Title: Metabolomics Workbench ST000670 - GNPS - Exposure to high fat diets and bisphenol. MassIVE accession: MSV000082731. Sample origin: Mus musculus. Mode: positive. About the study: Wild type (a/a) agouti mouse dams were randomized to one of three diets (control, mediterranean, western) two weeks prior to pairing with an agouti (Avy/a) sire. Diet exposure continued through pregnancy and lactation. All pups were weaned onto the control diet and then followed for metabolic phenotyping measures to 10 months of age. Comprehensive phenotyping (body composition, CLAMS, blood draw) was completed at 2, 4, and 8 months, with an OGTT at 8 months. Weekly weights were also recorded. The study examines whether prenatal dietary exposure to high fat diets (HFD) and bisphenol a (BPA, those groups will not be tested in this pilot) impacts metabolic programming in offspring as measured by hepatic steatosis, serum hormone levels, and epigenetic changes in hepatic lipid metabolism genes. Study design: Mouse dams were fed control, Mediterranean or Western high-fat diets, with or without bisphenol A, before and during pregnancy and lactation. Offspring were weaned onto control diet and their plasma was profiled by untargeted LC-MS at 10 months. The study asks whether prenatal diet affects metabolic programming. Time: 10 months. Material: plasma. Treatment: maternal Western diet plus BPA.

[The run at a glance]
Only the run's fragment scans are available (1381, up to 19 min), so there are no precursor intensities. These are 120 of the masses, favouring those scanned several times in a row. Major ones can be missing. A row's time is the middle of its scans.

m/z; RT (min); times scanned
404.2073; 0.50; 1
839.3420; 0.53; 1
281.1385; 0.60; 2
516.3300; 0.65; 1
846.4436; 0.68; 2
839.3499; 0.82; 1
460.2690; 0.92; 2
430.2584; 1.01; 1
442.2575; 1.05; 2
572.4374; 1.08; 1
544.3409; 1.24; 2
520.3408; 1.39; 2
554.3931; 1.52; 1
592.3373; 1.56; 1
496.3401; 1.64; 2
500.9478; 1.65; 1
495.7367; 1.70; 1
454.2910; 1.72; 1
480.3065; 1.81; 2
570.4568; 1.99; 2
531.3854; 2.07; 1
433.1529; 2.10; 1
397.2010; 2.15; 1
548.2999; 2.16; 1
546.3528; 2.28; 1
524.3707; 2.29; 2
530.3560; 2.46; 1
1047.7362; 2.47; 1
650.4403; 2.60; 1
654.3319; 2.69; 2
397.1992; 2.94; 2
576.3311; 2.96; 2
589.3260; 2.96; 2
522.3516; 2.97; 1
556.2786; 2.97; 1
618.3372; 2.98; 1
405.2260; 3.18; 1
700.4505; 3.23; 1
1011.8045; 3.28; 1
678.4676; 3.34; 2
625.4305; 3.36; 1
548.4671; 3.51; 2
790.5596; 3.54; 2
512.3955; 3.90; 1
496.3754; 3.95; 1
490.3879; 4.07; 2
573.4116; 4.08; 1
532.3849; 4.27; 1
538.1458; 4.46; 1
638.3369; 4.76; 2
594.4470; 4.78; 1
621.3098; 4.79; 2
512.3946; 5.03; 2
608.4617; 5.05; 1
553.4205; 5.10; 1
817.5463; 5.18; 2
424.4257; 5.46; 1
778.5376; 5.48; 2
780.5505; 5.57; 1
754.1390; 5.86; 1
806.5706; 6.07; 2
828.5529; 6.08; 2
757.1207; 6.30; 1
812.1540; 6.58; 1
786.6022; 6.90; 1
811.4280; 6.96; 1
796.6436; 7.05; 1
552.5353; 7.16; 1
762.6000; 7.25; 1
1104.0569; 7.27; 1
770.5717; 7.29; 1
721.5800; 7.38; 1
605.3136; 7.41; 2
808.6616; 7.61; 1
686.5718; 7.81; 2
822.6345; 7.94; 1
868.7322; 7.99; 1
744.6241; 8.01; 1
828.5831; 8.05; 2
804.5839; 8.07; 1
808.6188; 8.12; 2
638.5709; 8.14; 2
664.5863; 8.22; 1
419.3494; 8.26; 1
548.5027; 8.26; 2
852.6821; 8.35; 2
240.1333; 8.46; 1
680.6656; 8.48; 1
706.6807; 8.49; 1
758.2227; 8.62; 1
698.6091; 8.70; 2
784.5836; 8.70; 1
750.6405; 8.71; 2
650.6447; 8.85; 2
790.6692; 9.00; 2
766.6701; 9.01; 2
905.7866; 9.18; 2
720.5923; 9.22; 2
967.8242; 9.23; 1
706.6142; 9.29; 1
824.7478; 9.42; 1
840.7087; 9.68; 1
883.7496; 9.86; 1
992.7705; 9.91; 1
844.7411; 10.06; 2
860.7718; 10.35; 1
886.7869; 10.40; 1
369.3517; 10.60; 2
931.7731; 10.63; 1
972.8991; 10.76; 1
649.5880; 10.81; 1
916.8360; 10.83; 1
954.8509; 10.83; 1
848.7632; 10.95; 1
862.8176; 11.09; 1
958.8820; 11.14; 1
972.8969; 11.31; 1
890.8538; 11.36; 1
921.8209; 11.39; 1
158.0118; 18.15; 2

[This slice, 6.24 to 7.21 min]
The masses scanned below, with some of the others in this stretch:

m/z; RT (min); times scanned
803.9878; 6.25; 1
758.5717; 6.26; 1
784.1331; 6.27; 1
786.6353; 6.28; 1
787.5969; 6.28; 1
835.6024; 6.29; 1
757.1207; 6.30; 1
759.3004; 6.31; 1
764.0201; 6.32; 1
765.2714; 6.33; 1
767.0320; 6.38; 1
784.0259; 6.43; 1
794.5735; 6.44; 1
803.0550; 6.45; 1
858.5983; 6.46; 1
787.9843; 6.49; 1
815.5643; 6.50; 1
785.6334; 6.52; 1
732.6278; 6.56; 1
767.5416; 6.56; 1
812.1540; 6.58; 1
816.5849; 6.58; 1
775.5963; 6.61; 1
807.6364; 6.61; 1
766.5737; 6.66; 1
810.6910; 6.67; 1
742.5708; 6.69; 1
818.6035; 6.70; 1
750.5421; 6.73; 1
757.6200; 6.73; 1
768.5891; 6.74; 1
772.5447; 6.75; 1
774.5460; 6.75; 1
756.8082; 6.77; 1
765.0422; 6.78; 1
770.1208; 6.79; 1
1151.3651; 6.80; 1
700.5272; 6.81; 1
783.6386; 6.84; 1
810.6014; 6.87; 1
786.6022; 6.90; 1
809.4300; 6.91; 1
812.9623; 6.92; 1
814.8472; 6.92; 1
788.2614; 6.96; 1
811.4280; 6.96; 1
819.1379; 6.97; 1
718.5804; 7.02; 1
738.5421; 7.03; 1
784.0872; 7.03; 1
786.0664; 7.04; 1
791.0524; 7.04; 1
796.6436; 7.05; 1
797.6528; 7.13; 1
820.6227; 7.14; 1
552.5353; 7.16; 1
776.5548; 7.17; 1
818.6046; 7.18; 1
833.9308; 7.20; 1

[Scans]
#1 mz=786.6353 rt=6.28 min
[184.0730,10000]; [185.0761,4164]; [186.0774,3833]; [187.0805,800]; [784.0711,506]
The ion is best explained as C45H89NO7P+.
Fragment ions: 186.0774: C8H12NO4+; 184.0730: C5H15NO4P+

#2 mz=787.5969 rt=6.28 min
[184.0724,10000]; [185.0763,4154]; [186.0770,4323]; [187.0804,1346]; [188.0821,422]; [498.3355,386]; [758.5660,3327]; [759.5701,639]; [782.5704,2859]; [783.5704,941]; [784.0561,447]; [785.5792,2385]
Ion formula C43H84N2O8P+; adduct and structure open.
Fragment ions: 758.5660: C42H81NO8P+ loss of CH3N; 186.0770: C8H12NO4+; 184.0724: C5H15NO4P+

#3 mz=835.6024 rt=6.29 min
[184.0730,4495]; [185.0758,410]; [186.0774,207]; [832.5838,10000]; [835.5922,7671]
Best ion formula, uncertain: C47H84N2O8P+.

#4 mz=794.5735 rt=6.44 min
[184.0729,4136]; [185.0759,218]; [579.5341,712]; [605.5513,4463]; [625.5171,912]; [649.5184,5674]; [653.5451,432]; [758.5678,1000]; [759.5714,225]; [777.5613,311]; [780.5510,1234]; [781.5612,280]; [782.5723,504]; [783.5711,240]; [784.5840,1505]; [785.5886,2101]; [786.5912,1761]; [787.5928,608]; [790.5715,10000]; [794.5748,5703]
Best ion formula, uncertain: C45H81NO8P+. This scan alone may not settle the call.
Fragment ions: 794.5748: C45H81NO8P+ (precursor); 780.5510: C44H79NO8P+ loss of CH2; 605.5513: C39H73O4+; 579.5341: C37H71O4+; 184.0729: C5H15NO4P+

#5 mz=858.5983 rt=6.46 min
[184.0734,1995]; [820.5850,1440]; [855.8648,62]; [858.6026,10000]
Likely formula C50H84NO8P ([M+H]+, ion C50H85NO8P+).
Fragment ions: 858.6026: C50H85NO8P+ (precursor); 820.5850: C47H83NO8P+ loss of C3H2; 184.0734: C5H15NO4P+

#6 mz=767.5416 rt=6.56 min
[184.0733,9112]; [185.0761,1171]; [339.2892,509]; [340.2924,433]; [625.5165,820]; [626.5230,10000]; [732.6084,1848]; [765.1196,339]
Ion formula C43H77NO8P+; adduct and structure open. What was isolated is the M+1 isotope of that ion.

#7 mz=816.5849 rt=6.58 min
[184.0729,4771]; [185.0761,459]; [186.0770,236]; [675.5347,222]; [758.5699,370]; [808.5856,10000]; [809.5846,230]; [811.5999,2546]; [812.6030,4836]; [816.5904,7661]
Best ion formula, uncertain: C48H83NO7P+. This scan alone may not settle the call. Much of the strong signal is not assigned to this ion.

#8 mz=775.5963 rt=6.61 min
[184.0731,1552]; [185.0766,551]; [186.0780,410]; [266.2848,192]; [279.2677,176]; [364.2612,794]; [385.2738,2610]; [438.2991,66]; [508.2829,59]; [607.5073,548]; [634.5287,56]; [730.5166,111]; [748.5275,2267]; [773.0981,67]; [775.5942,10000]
Tentatively the lipid PC 34:2 (C42H80NO8P, [M+NH4]+).
Fragment ions: 775.5942: C42H84N2O8P+ (precursor); 279.2677: C19H35O+; 266.2848: C18H36N+; 184.0731: C5H15NO4P+

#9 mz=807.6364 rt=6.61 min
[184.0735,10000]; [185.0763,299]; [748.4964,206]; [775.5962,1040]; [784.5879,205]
Tentatively the lipid SM 42:5;O2 (C47H87N2O6P, [M+H]+).
Fragment ions: 184.0735: C5H15NO4P+

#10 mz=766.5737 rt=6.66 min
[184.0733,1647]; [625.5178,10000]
Best ion formula, uncertain: C44H81NO7P+.
Fragment ions: 184.0733: C5H15NO4P+

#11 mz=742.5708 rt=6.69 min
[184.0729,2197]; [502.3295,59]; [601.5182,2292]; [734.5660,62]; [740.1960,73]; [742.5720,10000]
Lipid: PC O-34:3 (C42H80NO7P, [M+H]+).
Fragment ions: 742.5720: C42H81NO7P+ (precursor); 601.5182: C39H69O4+; 184.0729: C5H15NO4P+

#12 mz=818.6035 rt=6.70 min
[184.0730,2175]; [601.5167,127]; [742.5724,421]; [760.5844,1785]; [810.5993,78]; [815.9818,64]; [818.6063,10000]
[M+H]+ of PC O-40:7, C48H84NO7P (rule-based lipid annotation). Only the total of carbons and double bonds is known.
Fragment ions: 818.6063: C48H85NO7P+ (precursor); 742.5724: C42H81NO7P+ loss of C6H4; 601.5167: C39H69O4+; 184.0730: C5H15NO4P+

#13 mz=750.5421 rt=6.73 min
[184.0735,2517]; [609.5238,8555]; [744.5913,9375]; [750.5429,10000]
Best ion formula, uncertain: C43H77NO7P+. Likely class: Glycerophospholipids.
Fragment ions: 750.5429: C43H77NO7P+ (precursor); 609.5238: C41H69O3+; 184.0735: C5H15NO4P+

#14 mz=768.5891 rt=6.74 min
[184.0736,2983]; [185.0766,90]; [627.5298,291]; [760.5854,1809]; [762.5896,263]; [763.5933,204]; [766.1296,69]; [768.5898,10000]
Lipid: PC O-36:4 (C44H82NO7P, [M+H]+). Sum composition; the individual chains are not resolved.
Fragment ions: 768.5898: C44H83NO7P+ (precursor); 184.0736: C5H15NO4P+

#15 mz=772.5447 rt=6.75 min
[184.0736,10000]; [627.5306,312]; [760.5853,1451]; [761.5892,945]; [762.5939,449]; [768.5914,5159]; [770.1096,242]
Likely the lipid PC 34:3;O (C42H78NO9P, [M+H]+).
Fragment ions: 184.0736: C5H15NO4P+

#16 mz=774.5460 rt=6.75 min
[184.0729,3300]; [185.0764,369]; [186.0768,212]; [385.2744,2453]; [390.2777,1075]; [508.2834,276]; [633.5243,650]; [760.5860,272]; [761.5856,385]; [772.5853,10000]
Best ion formula, uncertain: C45H77NO7P+.

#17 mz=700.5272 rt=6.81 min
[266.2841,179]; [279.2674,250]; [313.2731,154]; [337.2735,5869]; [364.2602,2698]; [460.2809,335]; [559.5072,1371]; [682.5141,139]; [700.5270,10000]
Ion formula C39H75NO7P+; adduct and structure open.
Fragment ions: 700.5270: C39H75NO7P+ (precursor); 559.5072: C37H67O3+; 460.2809: C23H43NO6P+; 364.2602: C18H39NO4P+; 337.2735: C21H37O3+; 279.2674: C19H35O+

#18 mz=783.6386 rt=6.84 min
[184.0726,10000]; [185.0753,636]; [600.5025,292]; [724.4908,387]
Lipid: SM 40:3;O2 (C45H87N2O6P, [M+H]+).
Fragment ions: 184.0726: C5H15NO4P+

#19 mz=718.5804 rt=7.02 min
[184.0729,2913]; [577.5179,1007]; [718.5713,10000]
Likely formula C40H80NO7P ([M+H]+, ion C40H81NO7P+). This scan alone may not settle the call.
Fragment ions: 718.5713: C40H81NO7P+ (precursor); 577.5179: C37H69O4+; 184.0729: C5H15NO4P+

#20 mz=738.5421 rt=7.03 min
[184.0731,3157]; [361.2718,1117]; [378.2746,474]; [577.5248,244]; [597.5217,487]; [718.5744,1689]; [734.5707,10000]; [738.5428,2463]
Best ion formula, uncertain: C42H77NO7P+. Much of the strong signal is not assigned to this ion.

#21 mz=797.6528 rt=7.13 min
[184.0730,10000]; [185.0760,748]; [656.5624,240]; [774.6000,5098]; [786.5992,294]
Best ion formula, uncertain: C46H90N2O6P+. Likely class: Sphingolipids.
Fragment ions: 184.0730: C5H15NO4P+

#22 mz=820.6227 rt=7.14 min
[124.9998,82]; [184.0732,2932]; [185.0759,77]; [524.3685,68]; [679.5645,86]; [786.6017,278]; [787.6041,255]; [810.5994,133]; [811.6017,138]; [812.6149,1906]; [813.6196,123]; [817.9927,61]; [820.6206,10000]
Lipid: PC O-40:6 (C48H86NO7P, [M+H]+).
Fragment ions: 820.6206: C48H87NO7P+ (precursor); 184.0732: C5H15NO4P+

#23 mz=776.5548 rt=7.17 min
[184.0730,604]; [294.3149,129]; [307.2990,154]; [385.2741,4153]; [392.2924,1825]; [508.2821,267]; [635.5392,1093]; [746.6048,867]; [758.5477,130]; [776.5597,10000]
Ion formula C45H79NO7P+; adduct and structure open.
Fragment ions: 776.5597: C45H79NO7P+ (precursor); 635.5392: C43H71O3+; 508.2821: C27H43NO6P+; 184.0730: C5H15NO4P+

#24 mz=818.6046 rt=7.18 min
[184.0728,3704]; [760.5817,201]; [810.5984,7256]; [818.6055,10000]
[M+H]+ of PC O-40:7, C48H84NO7P (rule-based lipid annotation). Sum composition; the individual chains are not resolved.
Fragment ions: 818.6055: C48H85NO7P+ (precursor); 184.0728: C5H15NO4P+

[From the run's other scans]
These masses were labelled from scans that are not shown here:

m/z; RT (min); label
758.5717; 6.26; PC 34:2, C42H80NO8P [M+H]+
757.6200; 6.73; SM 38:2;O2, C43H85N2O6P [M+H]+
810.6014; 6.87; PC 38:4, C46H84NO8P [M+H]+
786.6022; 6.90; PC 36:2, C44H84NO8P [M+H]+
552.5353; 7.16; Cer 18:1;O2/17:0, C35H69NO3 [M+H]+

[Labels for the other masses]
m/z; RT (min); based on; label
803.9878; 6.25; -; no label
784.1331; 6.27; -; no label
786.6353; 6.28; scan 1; C45H89NO7P+
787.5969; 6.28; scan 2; C43H84N2O8P+
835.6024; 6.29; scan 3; tentatively C47H84N2O8P+
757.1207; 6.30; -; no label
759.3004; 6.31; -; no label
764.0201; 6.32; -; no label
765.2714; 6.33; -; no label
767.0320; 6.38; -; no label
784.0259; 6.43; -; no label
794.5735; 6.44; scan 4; tentatively C45H81NO8P+
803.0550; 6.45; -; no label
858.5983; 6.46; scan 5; probably C50H84NO8P [M+H]+
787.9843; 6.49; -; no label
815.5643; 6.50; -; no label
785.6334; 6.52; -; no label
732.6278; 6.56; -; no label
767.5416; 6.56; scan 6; perhaps an isotope peak of C43H77NO8P+
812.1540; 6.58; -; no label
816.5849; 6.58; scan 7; tentatively C48H83NO7P+ (the spectrum may be mixed)
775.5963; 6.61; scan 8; tentatively PC 34:2, C42H80NO8P [M+NH4]+
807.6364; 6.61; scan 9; tentatively SM 42:5;O2, C47H87N2O6P [M+H]+
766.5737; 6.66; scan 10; tentatively C44H81NO7P+
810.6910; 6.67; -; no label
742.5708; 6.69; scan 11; PC O-34:3, C42H80NO7P [M+H]+
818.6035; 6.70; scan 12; PC O-40:7, C48H84NO7P [M+H]+
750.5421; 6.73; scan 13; tentatively C43H77NO7P+
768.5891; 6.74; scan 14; PC O-36:4, C44H82NO7P [M+H]+
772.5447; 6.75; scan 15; likely PC 34:3;O, C42H78NO9P [M+H]+
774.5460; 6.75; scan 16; tentatively C45H77NO7P+
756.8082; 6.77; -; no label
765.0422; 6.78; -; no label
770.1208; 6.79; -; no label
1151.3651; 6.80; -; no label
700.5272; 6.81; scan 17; C39H75NO7P+
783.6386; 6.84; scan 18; SM 40:3;O2, C45H87N2O6P [M+H]+
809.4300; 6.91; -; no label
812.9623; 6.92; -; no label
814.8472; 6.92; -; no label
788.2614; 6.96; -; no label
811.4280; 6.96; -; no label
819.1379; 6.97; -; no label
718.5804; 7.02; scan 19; probably C40H80NO7P [M+H]+
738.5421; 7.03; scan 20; tentatively C42H77NO7P+ (the spectrum may be mixed)
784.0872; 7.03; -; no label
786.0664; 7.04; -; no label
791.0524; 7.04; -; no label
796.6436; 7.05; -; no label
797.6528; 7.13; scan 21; tentatively C46H90N2O6P+
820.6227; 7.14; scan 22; PC O-40:6, C48H86NO7P [M+H]+
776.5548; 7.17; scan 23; C45H79NO7P+
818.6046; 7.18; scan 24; PC O-40:7, C48H84NO7P [M+H]+
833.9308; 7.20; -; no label